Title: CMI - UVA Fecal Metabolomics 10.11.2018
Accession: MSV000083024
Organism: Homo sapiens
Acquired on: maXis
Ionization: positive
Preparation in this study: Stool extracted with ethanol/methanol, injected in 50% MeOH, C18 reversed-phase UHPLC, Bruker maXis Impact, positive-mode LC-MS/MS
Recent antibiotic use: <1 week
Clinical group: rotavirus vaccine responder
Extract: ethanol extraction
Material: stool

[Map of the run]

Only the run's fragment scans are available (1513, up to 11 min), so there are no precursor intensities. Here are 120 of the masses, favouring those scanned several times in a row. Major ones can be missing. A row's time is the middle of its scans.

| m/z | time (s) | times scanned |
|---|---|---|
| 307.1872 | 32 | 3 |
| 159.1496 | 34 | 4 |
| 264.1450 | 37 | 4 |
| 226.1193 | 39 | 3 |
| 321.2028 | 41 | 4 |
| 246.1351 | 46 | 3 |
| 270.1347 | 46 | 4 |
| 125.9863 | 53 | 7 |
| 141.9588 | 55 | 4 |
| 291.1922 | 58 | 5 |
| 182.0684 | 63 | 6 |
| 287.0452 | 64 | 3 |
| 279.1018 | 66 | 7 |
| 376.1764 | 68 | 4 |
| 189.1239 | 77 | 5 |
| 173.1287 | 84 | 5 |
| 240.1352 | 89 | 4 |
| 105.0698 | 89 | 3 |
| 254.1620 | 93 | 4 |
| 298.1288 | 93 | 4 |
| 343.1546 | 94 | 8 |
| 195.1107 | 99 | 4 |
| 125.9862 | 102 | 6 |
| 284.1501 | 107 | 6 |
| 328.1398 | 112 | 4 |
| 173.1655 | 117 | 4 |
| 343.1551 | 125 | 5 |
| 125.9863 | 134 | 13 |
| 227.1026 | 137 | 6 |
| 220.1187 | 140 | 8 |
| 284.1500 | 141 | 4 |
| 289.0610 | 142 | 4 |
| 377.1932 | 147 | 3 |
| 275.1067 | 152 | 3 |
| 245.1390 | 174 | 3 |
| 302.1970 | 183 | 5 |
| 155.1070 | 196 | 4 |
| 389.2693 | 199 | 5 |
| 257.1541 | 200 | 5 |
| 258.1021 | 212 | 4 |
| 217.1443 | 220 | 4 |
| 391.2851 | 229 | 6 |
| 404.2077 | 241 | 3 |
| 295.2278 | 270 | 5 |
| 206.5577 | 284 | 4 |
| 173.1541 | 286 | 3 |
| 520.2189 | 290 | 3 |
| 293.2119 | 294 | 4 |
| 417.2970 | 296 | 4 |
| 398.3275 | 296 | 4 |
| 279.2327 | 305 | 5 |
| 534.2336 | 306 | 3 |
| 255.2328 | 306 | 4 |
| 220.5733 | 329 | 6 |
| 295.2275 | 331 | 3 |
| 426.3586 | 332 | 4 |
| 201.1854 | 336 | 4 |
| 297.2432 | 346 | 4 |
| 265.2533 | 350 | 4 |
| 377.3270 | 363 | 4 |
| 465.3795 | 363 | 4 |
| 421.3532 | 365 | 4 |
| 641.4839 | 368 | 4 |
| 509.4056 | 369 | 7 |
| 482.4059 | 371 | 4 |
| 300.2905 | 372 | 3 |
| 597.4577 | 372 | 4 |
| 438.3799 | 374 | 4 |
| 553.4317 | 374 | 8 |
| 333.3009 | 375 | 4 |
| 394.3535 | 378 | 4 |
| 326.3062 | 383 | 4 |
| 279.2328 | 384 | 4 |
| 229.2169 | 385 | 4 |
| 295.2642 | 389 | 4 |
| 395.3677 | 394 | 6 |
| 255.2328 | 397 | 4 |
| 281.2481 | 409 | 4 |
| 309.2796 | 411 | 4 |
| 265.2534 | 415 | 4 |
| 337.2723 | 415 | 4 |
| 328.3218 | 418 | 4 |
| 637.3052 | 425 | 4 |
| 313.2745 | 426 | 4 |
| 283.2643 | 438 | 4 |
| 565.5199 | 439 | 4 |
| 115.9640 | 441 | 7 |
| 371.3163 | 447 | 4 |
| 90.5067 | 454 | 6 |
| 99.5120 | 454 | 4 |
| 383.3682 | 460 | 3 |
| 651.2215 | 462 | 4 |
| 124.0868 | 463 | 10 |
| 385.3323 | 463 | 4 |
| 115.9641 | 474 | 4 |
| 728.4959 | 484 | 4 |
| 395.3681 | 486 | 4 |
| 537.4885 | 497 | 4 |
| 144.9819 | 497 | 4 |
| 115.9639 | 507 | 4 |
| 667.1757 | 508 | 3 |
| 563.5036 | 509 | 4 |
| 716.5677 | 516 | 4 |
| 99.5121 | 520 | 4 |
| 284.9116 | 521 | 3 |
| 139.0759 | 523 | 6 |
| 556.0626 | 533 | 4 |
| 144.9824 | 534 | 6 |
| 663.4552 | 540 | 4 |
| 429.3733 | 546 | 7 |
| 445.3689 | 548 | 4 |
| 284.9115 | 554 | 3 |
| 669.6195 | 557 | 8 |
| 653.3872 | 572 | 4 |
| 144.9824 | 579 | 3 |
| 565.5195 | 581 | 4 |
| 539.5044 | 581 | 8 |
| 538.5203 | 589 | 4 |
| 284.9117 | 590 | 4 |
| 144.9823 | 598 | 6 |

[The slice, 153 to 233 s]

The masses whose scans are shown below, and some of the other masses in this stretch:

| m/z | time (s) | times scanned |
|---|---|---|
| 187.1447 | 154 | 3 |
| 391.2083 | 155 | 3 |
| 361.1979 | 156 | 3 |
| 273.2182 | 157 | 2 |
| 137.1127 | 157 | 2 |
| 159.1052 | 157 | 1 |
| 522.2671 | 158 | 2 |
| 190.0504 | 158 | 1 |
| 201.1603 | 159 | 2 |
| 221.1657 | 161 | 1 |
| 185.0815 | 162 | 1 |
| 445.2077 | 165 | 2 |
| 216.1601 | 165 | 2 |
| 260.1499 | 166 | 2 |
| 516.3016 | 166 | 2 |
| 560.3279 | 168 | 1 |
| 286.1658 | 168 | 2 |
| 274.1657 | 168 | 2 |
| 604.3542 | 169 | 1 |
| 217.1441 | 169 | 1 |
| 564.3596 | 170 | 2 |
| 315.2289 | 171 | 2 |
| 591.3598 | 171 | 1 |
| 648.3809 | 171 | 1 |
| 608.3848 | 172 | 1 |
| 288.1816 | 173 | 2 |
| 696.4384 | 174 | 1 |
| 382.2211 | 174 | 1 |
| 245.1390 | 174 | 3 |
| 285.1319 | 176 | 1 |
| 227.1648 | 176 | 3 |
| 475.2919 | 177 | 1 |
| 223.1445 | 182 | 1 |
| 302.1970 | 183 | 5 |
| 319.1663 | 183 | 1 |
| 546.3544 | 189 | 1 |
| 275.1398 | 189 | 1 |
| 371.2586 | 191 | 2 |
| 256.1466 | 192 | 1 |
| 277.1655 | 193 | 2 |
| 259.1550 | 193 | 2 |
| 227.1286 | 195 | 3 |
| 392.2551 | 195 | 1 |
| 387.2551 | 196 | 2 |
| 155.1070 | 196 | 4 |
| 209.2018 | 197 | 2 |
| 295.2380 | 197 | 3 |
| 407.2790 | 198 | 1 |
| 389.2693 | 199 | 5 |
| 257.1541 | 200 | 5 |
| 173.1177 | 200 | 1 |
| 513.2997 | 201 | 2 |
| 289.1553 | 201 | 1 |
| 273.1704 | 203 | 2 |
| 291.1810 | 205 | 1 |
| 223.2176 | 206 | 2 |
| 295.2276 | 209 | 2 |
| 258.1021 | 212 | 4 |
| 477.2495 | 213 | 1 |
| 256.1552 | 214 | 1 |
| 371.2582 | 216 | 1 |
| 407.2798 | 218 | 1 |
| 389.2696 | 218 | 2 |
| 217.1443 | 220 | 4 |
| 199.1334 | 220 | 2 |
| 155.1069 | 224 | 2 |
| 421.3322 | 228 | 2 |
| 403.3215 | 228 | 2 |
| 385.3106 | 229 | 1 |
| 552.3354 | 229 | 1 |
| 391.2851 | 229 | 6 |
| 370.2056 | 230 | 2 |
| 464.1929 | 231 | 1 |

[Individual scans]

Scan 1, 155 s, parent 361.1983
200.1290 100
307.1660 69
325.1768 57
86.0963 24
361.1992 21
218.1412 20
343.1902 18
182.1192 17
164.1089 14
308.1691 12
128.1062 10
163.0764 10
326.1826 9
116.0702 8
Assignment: Ion C16H29N2O7+, likely [M+H]+ of C16H28N2O7; structure open. (p = 0.76). Class: Carboxylic acids and derivatives.
Peak formulas, by exact mass:
361.1992: precursor
325.1768: C16H25N2O5+ (loss of 2 H2O)
307.1660: C16H23N2O4+ (loss of 3 H2O)
218.1412: C13H18N2O+•
200.1290: C10H18NO3+ (loss of C6H11NO4)
163.0764: C10H11O2+
128.1062: C7H14NO+
116.0702: C5H10NO2+
86.0963: C5H12N+

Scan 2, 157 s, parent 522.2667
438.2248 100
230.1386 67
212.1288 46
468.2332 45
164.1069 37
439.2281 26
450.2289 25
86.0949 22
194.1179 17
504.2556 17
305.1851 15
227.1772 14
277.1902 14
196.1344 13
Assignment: Tentative composition C22H40N3O11+. (p = 0.60).
Peak formulas, by exact mass:
504.2556: C22H38N3O10+ (loss of H2O)
468.2332: C22H34N3O8+ (loss of 3 H2O)
438.2248: C21H32N3O7+
277.1902: C16H25N2O2+
230.1386: C11H20NO4+
212.1288: C11H18NO3+
194.1179: C11H16NO2+
164.1069: C10H14NO+

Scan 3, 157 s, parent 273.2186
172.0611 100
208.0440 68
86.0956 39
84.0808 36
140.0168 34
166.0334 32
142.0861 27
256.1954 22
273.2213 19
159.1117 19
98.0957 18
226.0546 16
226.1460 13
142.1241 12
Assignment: Composition C14H29N2O3+; not identified further. A better scan would help confirm this. Some main peaks are unassigned, so the spectrum may be mixed.

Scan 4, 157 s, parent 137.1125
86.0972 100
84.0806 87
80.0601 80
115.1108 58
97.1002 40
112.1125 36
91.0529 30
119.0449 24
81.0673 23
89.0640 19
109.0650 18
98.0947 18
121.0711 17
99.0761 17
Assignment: Unknown.

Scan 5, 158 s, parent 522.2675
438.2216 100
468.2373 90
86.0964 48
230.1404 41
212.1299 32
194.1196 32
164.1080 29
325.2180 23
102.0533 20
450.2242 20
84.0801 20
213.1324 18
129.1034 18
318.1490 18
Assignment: Fragments with one fitting formula: 86.0964 C5H12N+, 84.0801 C5H10N+. Often a marker: 86.0964 (leucine or isoleucine immonium), 84.0801 (lysine or pipecolate immonium); isomers are possible.

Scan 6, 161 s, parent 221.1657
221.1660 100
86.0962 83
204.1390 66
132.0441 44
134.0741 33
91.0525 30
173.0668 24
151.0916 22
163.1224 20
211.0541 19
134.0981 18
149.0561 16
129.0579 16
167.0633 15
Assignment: Tentative composition C13H21N2O+. Some main peaks are unassigned, so the spectrum may be mixed.

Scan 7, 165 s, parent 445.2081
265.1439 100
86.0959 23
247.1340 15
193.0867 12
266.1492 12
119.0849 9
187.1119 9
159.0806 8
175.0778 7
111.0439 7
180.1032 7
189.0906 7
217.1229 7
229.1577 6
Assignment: Neutral losses: C6H12O6 to 265.1439. Fragments with one fitting formula: 119.0849 C9H11+, 86.0959 C5H12N+. Often a marker: 86.0959 (leucine or isoleucine immonium); isomers are possible.

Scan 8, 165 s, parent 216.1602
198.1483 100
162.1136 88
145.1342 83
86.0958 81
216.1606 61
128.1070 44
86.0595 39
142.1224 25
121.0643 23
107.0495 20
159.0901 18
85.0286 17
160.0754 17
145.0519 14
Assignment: Ion C11H22NO3+, likely [M+H]+ of C11H21NO3; structure open. (p = 0.84).
Peak formulas, by exact mass:
216.1606: precursor
198.1483: C11H20NO2+ (loss of H2O)
142.1224: C8H16NO+ (loss of C3H6O2)
128.1070: C7H14NO+ (loss of C4H8O2)
121.0643: C8H9O+
107.0495: C7H7O+
86.0958: C5H12N+ (loss of C6H10O3)
86.0595: C4H8NO+ (loss of C7H14O2)
85.0286: C4H5O2+ (loss of C7H17NO)
Candidates for C11H21NO3 [M+H]+, with the chance of each:
Ethyl 3-(N-butylacetamido)propionate, CCCCN(CCC(=O)OCC)C(C)=O 9%
3-(octylamino)-3-oxopropanoic acid, CCCCCCCCNC(=O)CC(=O)O 3%
not listed 88%

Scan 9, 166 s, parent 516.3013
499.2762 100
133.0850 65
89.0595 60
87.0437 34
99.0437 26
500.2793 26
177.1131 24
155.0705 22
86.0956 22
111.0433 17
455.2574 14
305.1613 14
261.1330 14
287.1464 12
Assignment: Tentative composition C22H46NO12+. (p = 0.82).
Peak formulas, by exact mass:
499.2762: C22H43O12+ (loss of NH3)
261.1330: C12H21O6+
177.1131: C8H17O4+
155.0705: C8H11O3+
111.0433: C6H7O2+
99.0437: C5H7O2+
89.0595: C4H9O2+
87.0437: C4H7O2+

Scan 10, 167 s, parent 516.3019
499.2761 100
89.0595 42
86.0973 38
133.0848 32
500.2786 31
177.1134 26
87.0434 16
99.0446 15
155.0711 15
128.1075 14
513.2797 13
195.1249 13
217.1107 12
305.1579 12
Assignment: Tentative composition C22H46NO12+. A better scan would help confirm this. (p = 0.81).
Peak formulas, by exact mass:
499.2761: C22H43O12+ (loss of NH3)
217.1107: C13H15NO2+•
195.1249: C11H17NO2+•
155.0711: C8H11O3+
99.0446: C5H7O2+
89.0595: C4H9O2+
87.0434: C4H7O2+

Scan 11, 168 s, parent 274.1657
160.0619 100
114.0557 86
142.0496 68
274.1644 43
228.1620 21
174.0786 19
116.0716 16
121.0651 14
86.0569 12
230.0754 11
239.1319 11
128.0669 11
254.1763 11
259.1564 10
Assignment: Ion C13H24NO5+, likely [M+H]+ of C13H23NO5; structure open.

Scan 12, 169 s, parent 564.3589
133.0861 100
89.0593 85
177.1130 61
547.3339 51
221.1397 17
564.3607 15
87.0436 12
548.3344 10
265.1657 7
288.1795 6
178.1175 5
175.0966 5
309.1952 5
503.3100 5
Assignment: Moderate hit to dodecaethylene glycol, OCCOCCOCCOCCOCCOCCOCCOCCOCCOCCOCCOCCO; C24H50O13 as [M+NH4]+. The formula is firmer than the structure.
Peak formulas, by exact mass:
564.3607: precursor
547.3339: C24H51O13+ (loss of NH3)
265.1657: C12H25O6+
177.1130: C8H17O4+
175.0966: C8H15O4+
133.0861: C6H13O3+
89.0593: C4H9O2+
87.0436: C4H7O2+

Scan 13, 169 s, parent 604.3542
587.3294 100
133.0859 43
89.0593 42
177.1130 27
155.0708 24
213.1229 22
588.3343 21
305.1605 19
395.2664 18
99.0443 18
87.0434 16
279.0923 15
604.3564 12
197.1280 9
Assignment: Ion C26H54NO14+, likely [M+NH4]+ of C26H50O14; structure open. (p = 0.93).
Peak formulas, by exact mass:
604.3564: precursor
587.3294: C26H51O14+ (loss of NH3)
305.1605: C14H25O7+
177.1130: C8H17O4+
155.0708: C8H11O3+
133.0859: C6H13O3+
99.0443: C5H7O2+
89.0593: C4H9O2+
87.0434: C4H7O2+

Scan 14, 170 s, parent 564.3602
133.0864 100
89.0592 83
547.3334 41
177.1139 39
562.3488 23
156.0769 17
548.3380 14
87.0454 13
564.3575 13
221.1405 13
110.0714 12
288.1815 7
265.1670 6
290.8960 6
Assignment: dodecaethylene glycol, OCCOCCOCCOCCOCCOCCOCCOCCOCCOCCOCCOCCO; C24H50O13, [M+NH4]+. No standard was run. (p = 0.91). Class: Organooxygen compounds. A better scan would help confirm this.
Peak formulas, by exact mass:
564.3575: precursor
547.3334: C24H51O13+ (loss of NH3)
288.1815: C14H26NO5+
221.1405: C13H19NO2+•
133.0864: C6H13O3+ from *CCOCCOCCO
89.0592: C4H9O2+ from *CCOCCO
Candidates for C24H50O13 [M+NH4]+, with the chance of each:
dodecaethylene glycol, OCCOCCOCCOCCOCCOCCOCCOCCOCCOCCOCCOCCO 91%
not listed 9%

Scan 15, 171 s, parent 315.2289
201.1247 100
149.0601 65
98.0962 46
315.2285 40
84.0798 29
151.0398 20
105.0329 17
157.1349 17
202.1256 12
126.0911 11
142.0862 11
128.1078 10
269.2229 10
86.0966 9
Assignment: Tentative composition C16H31N2O4+. (p = 0.77).
Peak formulas, by exact mass:
315.2285: precursor
269.2229: C15H29N2O2+ (loss of CH2O2)
151.0398: C8H7O3+
149.0601: C9H9O2+
142.0862: C7H12NO2+ (loss of C9H19NO2)
128.1078: C7H14NO+ (loss of C9H17NO3)
126.0911: C7H12NO+ (loss of C9H19NO3)
105.0329: C7H5O+
98.0962: C6H12N+
86.0966: C5H12N+

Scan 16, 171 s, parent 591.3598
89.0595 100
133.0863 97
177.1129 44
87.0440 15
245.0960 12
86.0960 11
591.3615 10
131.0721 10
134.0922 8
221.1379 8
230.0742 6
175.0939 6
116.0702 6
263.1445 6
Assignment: Fragments with one fitting formula: 133.0863 C6H13O3+, 116.0702 C5H10NO2+, 89.0595 C4H9O2+, 87.0440 C4H7O2+, 86.0960 C5H12N+. Often a marker: 133.0863 (polyethylene glycol unit), 89.0595 (polyethylene glycol unit); isomers are possible.

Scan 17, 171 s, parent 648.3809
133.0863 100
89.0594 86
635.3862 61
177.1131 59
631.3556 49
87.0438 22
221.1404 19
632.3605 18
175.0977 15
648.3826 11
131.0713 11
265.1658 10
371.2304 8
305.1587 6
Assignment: Ion C28H58NO15+, likely [M+NH4]+ of C28H54O15; structure open. (p = 0.90).
Peak formulas, by exact mass:
648.3826: precursor
631.3556: C28H55O15+ (loss of NH3)
305.1587: C14H25O7+
265.1658: C12H25O6+
221.1404: C13H19NO2+•
177.1131: C8H17O4+
133.0863: C6H13O3+
131.0713: C6H11O3+
89.0594: C4H9O2+
87.0438: C4H7O2+
Candidates for C28H54O15 [M+NH4]+, with the chance of each:
OCCOCCOCCOCCOCCOCCOC1COC2C(OCCOCCOCCOCCOCCO)COC12 (in silico) 8%
O=C(O)CCCCC(=O)OCCOCCOCCOCCOCCOCCOCCOCCOCCOCCOCCO 5%
not listed 87%

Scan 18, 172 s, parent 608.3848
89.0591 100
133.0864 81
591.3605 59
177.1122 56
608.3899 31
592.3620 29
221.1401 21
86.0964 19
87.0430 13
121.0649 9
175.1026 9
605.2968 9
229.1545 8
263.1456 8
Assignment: [M+NH4]+ of C26H54O14, probably HO-PEG13-OH, OCCOCCOCCOCCOCCOCCOCCOCCOCCOCCOCCOCCOCCO. (p = 0.89). Class: Organooxygen compounds.
Peak formulas, by exact mass:
608.3899: precursor
591.3605: C26H55O14+ (loss of NH3)
177.1122: C8H17O4+ from *CCOCCOCCOCCO
133.0864: C6H13O3+ from *CCOCCOCCO
121.0649: C8H9O+
89.0591: C4H9O2+ from *CCOCCO
Candidates for C26H54O14 [M+NH4]+, with the chance of each:
HO-PEG13-OH, OCCOCCOCCOCCOCCOCCOCCOCCOCCOCCOCCOCCOCCO 89%
not listed 11%

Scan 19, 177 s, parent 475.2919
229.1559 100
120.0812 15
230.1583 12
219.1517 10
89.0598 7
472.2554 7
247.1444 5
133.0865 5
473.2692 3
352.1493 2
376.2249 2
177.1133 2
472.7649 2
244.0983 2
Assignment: Ion C25H39N4O5+, likely [M+H]+ of C25H38N4O5; structure open. (p = 0.97).
Peak formulas, by exact mass:
247.1444: C14H19N2O2+
229.1559: C11H21N2O3+
120.0812: C8H10N+
Candidates for C25H38N4O5 [M+H]+, with the chance of each:
CCC(C)C(NC(=O)C1CCCN1C(=O)C(Cc1ccccc1)NC(=O)C(N)C(C)C)C(=O)O (in silico) 12%
CC(C)CC(NC(=O)C1CCCN1C(=O)C(Cc1ccccc1)NC(=O)C(N)C(C)C)C(=O)O (in silico) 5%
not listed 83%

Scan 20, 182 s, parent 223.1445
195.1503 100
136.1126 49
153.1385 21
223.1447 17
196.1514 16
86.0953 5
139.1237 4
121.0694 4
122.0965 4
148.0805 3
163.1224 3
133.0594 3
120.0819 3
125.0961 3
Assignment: Composition C12H19N2O2+; not identified further. (p = 1.00). Class: Organooxygen compounds.
Peak formulas, by exact mass:
223.1447: precursor
195.1503: C11H19N2O+ (loss of CO)
153.1385: C9H17N2+ (loss of C3H2O2)
139.1237: C8H15N2+ (loss of C4H4O2)
136.1126: C9H14N+ (loss of C3H5NO2)
122.0965: C8H12N+ (loss of C4H7NO2)

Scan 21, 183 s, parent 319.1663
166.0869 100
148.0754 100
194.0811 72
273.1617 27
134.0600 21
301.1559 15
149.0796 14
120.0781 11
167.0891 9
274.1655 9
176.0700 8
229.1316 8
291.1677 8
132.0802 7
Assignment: Ion C17H23N2O4+, likely [M+H]+ of C17H22N2O4; structure open. (p = 0.85).
Peak formulas, by exact mass:
301.1559: C17H21N2O3+ (loss of H2O)
194.0811: C10H12NO3+ (loss of C7H11NO)
176.0700: C10H10NO2+ (loss of C7H13NO2)
166.0869: C9H12NO2+ (loss of C8H11NO2)
148.0754: C9H10NO+ (loss of C8H13NO3)
134.0600: C8H8NO+ (loss of C9H15NO3)
132.0802: C9H10N+ (loss of C8H13NO4)

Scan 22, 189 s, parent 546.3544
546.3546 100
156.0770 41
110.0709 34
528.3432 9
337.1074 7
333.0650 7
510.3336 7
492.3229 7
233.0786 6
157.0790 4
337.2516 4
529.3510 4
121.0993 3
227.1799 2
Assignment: C30H47N3O6, [M+H]+: His-CA or an isomer (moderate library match). CC(CCC(=O)NC(Cc1c[nH]cn1)C(=O)O)C1CCC2C3C(O)CC4CC(O)CCC4(C)C3CC(O)C12C Ambiguous: His-bMCA (CC(CCC(=O)NC(Cc1c[nH]cn1)C(=O)O)C1CCC2C3C(O)C(O)C4CC(O)CCC4(C)C3CCC12C) fits too.
Peak formulas, by exact mass:
546.3546: precursor
528.3432: C30H46N3O5+ (loss of H2O)
510.3336: C30H44N3O4+ (loss of 2 H2O)
492.3229: C30H42N3O3+ (loss of 3 H2O)
227.1799: C17H23+
156.0770: C6H10N3O2+
110.0709: C5H8N3+

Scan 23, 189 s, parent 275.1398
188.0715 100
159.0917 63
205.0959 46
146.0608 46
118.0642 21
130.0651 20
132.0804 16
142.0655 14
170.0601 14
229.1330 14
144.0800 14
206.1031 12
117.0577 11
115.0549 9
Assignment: Ion C15H19N2O3+, likely [M+H]+ of C15H18N2O3; structure open. (p = 0.94).
Peak formulas, by exact mass:
229.1330: C14H17N2O+ (loss of CH2O2)
188.0715: C11H10NO2+ (loss of C4H9NO)
170.0601: C11H8NO+ (loss of C4H11NO2)
159.0917: C10H11N2+ (loss of C5H8O3)
146.0608: C9H8NO+ (loss of C6H11NO2)
144.0800: C10H10N+ (loss of C5H9NO3)
142.0655: C10H8N+ (loss of C5H11NO3)
132.0804: C9H10N+ (loss of C6H9NO3)
130.0651: C9H8N+ (loss of C6H11NO3)
117.0577: C8H7N+•
115.0549: C9H7+ (loss of C6H12N2O3)
Candidates for C15H18N2O3 [M+H]+, with the chance of each:
3-(1H-indol-3-yl)-2-(2-methylpropanamido)propanoic acid, CC(C)C(=O)NC(Cc1c[nH]c2ccccc12)C(=O)O 7%
C4:0 N-Acyl Tryptophan, CCCC(=O)NC(Cc1c[nH]c2ccccc12)C(=O)O (in silico) 5%
not listed 88%

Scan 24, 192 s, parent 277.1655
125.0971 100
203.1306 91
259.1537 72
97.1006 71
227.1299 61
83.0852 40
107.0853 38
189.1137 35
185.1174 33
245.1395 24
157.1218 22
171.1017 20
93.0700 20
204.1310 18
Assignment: Ion C13H25O6+, likely [M+H]+ of C13H24O6; structure open. (p = 0.96).
Peak formulas, by exact mass:
259.1537: C13H23O5+ (loss of H2O)
245.1395: C12H21O5+ (loss of CH4O)
185.1174: C10H17O3+ (loss of C3H8O3)
171.1017: C9H15O3+ (loss of C4H10O3)
157.1218: C9H17O2+ (loss of C4H8O4)
125.0971: C8H13O+ (loss of C5H12O5)
107.0853: C8H11+
97.1006: C7H13+ (loss of C6H12O6)
93.0700: C7H9+
83.0852: C6H11+ (loss of C7H14O6)
Candidates for C13H24O6 [M+H]+, with the chance of each:
9-O-(2,3-dihydroxypropyl) 1-O-methyl nonanedioate, COC(=O)CCCCCCCC(=O)OCC(O)CO (in silico) 7%
not listed 93%

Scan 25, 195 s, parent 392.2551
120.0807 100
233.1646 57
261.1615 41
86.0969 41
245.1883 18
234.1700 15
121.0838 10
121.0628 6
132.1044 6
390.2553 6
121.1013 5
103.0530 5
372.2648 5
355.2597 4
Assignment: Tentatively Phe-Ile-Leu, CCC(C)C(NC(=O)C(N)Cc1ccccc1)C(=O)NC(CC(C)C)C(=O)O or a related isomer (C21H33N3O4, [M+H]+). (p = 0.52). Class: Polypeptides.
Peak formulas, by exact mass:
245.1883: C15H23N3+•
233.1646: C14H21N2O+ (loss of C7H13NO3)
121.1013: C9H13+
120.0807: C8H10N+
86.0969: C5H12N+

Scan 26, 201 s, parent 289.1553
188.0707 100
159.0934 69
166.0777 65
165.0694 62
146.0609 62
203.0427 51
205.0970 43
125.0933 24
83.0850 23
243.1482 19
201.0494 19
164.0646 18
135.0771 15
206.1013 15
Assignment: Ion C16H21N2O3+, likely [M+H]+ of C16H20N2O3; structure open. (p = 0.91). Class: Carboxylic acids and derivatives.
Peak formulas, by exact mass:
205.0970: C11H13N2O2+ (loss of C5H8O)
188.0707: C11H10NO2+ (loss of C5H11NO)
166.0777: C13H10+•
165.0694: C13H9+
146.0609: C9H8NO+ (loss of C7H13NO2)
135.0771: C4H11N2O3+ (loss of C12H10)
83.0850: C6H11+

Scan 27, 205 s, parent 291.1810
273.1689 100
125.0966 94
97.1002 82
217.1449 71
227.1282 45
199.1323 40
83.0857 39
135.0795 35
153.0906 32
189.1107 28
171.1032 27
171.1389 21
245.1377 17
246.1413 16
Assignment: Ion C14H27O6+, likely [M+H]+ of C14H26O6; structure open. (p = 0.96).
Peak formulas, by exact mass:
273.1689: C14H25O5+ (loss of H2O)
245.1377: C12H21O5+ (loss of C2H6O)
227.1282: C12H19O4+
199.1323: C11H19O3+ (loss of C3H8O3)
171.1389: C10H19O2+ (loss of C4H8O4)
153.0906: C9H13O2+
125.0966: C8H13O+ (loss of C6H14O5)
83.0857: C6H11+
Candidates for C14H26O6 [M+H]+, with the chance of each:
9-O-(2,3-dihydroxypropyl) 1-O-ethyl nonanedioate, CCOC(=O)CCCCCCCC(=O)OCC(O)CO (in silico) 18%
not listed 82%

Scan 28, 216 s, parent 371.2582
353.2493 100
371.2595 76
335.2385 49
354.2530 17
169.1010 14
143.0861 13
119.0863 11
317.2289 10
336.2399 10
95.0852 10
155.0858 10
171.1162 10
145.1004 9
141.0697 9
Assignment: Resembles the [M+H-H2O]+ spectrum of a known compound (CC(CCC(=O)O)C1CCC2C3CC(=O)C4CC(O)CCC4(C)C3CCC12C, m/z 373.2737); the precursor differs by -H2. Ion formula C24H35O3+. The link is tentative.
Peak formulas, by exact mass:
371.2595: precursor
353.2493: C24H33O2+ (loss of H2O)
335.2385: C24H31O+ (loss of 2 H2O)
171.1162: C13H15+
169.1010: C13H13+
155.0858: C12H11+
145.1004: C11H13+
143.0861: C11H11+
119.0863: C9H11+
95.0852: C7H11+

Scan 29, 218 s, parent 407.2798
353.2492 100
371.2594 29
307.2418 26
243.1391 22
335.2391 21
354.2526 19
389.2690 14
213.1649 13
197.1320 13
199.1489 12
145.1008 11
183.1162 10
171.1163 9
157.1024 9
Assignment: C24H38O5, seen as [M+H]+. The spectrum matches 3-alpha-7-beta-12-keto, CC(CCC(=O)O)C1CCC2C3C(O)CC4CC(O)CCC4(C)C3CC(=O)C12C (MSI level 2).
Peak formulas, by exact mass:
389.2690: C24H37O4+ (loss of H2O)
371.2594: C24H35O3+ (loss of 2 H2O)
353.2492: C24H33O2+ (loss of 3 H2O)
307.2418: C23H31+
213.1649: C16H21+ (loss of C8H18O5)
199.1489: C15H19+
197.1320: C15H17+
183.1162: C14H15+
171.1163: C13H15+
145.1008: C11H13+

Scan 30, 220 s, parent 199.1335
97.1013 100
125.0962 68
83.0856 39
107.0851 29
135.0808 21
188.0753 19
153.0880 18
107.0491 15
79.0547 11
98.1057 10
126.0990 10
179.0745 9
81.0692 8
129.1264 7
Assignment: Composition C11H19O3+; not identified further. (p = 1.00).
Peak formulas, by exact mass:
135.0808: C9H11O+
125.0962: C8H13O+ (loss of C3H6O2)
107.0851: C8H11+ (loss of C3H8O3)
107.0491: C7H7O+
97.1013: C7H13+ (loss of C4H6O3)
83.0856: C6H11+ (loss of C5H8O3)
81.0692: C6H9+ (loss of C5H10O3)
79.0547: C6H7+ (loss of C5H12O3)
Candidates for C11H20O4 [M+H-H2O]+, with the chance of each:
azelaic acid monoethyl ester, CCOC(=O)CCCCCCCC(=O)O 30%
not listed 70%

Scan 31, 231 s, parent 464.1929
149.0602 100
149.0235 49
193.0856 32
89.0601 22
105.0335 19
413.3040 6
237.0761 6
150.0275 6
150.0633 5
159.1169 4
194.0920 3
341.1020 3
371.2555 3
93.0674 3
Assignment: Ion C23H30NO9+, likely [M+NH4]+ of C23H26O9; structure open. (p = 0.97). Class: Benzene and substituted derivatives.
Peak formulas, by exact mass:
237.0761: C12H13O5+
193.0856: C11H13O3+
159.1169: C12H15+
149.0602: C9H9O2+
149.0235: C8H5O3+
105.0335: C7H5O+
89.0601: C4H9O2+
Candidates for C23H26O9 [M+NH4]+, with the chance of each:
O=C(OCCOCCOC(=O)c1ccccc1C(=O)OCCOCCO)c1ccccc1 (in silico) 23%
not listed 77%

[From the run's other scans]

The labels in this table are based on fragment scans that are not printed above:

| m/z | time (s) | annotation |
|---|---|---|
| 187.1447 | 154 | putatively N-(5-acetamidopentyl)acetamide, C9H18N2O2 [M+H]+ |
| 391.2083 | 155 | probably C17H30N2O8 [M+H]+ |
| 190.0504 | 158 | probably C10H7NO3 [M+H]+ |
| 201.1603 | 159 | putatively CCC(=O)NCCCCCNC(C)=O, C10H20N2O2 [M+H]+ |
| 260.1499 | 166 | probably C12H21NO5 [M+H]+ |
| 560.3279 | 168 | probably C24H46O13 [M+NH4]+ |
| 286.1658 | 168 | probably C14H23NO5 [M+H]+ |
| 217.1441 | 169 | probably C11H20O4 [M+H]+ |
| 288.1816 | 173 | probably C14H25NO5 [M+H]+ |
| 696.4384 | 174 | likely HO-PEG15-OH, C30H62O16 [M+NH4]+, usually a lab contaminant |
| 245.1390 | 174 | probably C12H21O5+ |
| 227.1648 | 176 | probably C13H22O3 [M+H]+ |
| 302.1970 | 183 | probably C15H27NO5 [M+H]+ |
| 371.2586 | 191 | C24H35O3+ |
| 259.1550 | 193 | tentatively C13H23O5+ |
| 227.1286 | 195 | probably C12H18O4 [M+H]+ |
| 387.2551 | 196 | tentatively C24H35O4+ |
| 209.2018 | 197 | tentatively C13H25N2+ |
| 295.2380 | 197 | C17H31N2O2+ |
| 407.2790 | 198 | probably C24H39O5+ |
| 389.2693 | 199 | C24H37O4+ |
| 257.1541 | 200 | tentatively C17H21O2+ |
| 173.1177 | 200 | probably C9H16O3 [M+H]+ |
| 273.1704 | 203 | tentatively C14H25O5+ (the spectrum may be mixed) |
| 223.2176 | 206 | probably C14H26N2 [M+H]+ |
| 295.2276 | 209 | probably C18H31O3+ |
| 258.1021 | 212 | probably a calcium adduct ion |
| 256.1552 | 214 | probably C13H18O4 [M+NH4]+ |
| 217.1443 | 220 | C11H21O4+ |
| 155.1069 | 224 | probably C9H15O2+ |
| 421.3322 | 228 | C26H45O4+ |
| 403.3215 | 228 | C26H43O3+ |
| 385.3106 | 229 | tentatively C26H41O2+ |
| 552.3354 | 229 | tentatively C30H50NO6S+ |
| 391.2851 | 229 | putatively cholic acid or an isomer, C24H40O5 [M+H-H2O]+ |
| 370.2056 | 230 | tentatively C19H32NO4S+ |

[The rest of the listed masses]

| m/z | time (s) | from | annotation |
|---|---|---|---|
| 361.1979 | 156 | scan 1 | probably C16H28N2O7 [M+H]+ |
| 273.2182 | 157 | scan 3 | probably C14H29N2O3+ (the spectrum may be mixed) |
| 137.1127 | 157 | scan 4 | unknown |
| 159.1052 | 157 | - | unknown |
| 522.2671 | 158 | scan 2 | tentatively C22H40N3O11+ |
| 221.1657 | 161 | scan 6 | tentatively C13H21N2O+ (the spectrum may be mixed) |
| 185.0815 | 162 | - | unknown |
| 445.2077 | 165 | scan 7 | unknown |
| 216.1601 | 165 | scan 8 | probably C11H21NO3 [M+H]+ |
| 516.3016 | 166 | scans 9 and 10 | tentatively C22H46NO12+ |
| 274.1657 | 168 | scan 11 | probably C13H23NO5 [M+H]+ |
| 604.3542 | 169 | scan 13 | probably C26H50O14 [M+NH4]+ |
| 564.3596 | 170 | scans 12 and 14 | likely dodecaethylene glycol, C24H50O13 [M+NH4]+, usually a lab contaminant |
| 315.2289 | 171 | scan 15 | tentatively C16H31N2O4+ |
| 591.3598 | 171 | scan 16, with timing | probably [M+H]+ of the molecule that gives 608.3848 (likely HO-PEG13-OH), usually a lab contaminant |
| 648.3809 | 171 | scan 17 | probably C28H54O15 [M+NH4]+ |
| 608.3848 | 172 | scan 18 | likely HO-PEG13-OH, C26H54O14 [M+NH4]+, usually a lab contaminant |
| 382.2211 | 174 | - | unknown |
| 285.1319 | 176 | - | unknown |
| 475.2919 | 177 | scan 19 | probably C25H38N4O5 [M+H]+ |
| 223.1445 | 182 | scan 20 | C12H19N2O2+ |
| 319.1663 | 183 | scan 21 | probably C17H22N2O4 [M+H]+ |
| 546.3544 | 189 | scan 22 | tentatively His-CA or an isomer, C30H47N3O6 [M+H]+ |
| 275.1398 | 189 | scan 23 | probably C15H18N2O3 [M+H]+ |
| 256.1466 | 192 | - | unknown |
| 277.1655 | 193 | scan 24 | probably C13H24O6 [M+H]+ |
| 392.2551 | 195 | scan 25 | tentatively Phe-Ile-Leu or an isomer, C21H33N3O4 [M+H]+ |
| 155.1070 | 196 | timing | probably [M+H-H2O]+ of the molecule that gives 173.1177 (C9H16O3) |
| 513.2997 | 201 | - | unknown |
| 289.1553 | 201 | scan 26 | probably C16H20N2O3 [M+H]+ |
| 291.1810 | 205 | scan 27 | probably C14H26O6 [M+H]+ |
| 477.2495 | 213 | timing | probably [2M+H]+ of the molecule that gives 256.1552 (C13H18O4) |
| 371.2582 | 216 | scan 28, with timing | probably [M+H-2H2O]+ of the molecule that gives 407.2798 (putatively 3-alpha-7-beta-12-keto) |
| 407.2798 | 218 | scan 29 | putatively 3-alpha-7-beta-12-keto, C24H38O5 [M+H]+ |
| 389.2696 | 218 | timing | probably [M+H-H2O]+ of the molecule that gives 407.2798 (putatively 3-alpha-7-beta-12-keto) |
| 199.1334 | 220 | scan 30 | C11H19O3+ |
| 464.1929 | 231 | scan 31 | probably C23H26O9 [M+NH4]+ |

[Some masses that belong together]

- At 172 s, 2 masses probably come from one molecule, likely HO-PEG13-OH (C26H54O14), usually a lab contaminant: 608.3848 [M+NH4]+ and 591.3598 [M+H]+.
- At 200 s, 2 masses probably come from one molecule, C9H16O3: 173.1177 [M+H]+ and 155.1070 [M+H-H2O]+.
- At 214 s, 2 masses probably come from one molecule, C13H18O4: 256.1552 [M+NH4]+ and 477.2495 [2M+H]+.
- At 218 s, 3 masses probably come from one molecule, putatively 3-alpha-7-beta-12-keto (C24H38O5): 407.2798 [M+H]+, 389.2696 [M+H-H2O]+ and 371.2582 [M+H-2H2O]+.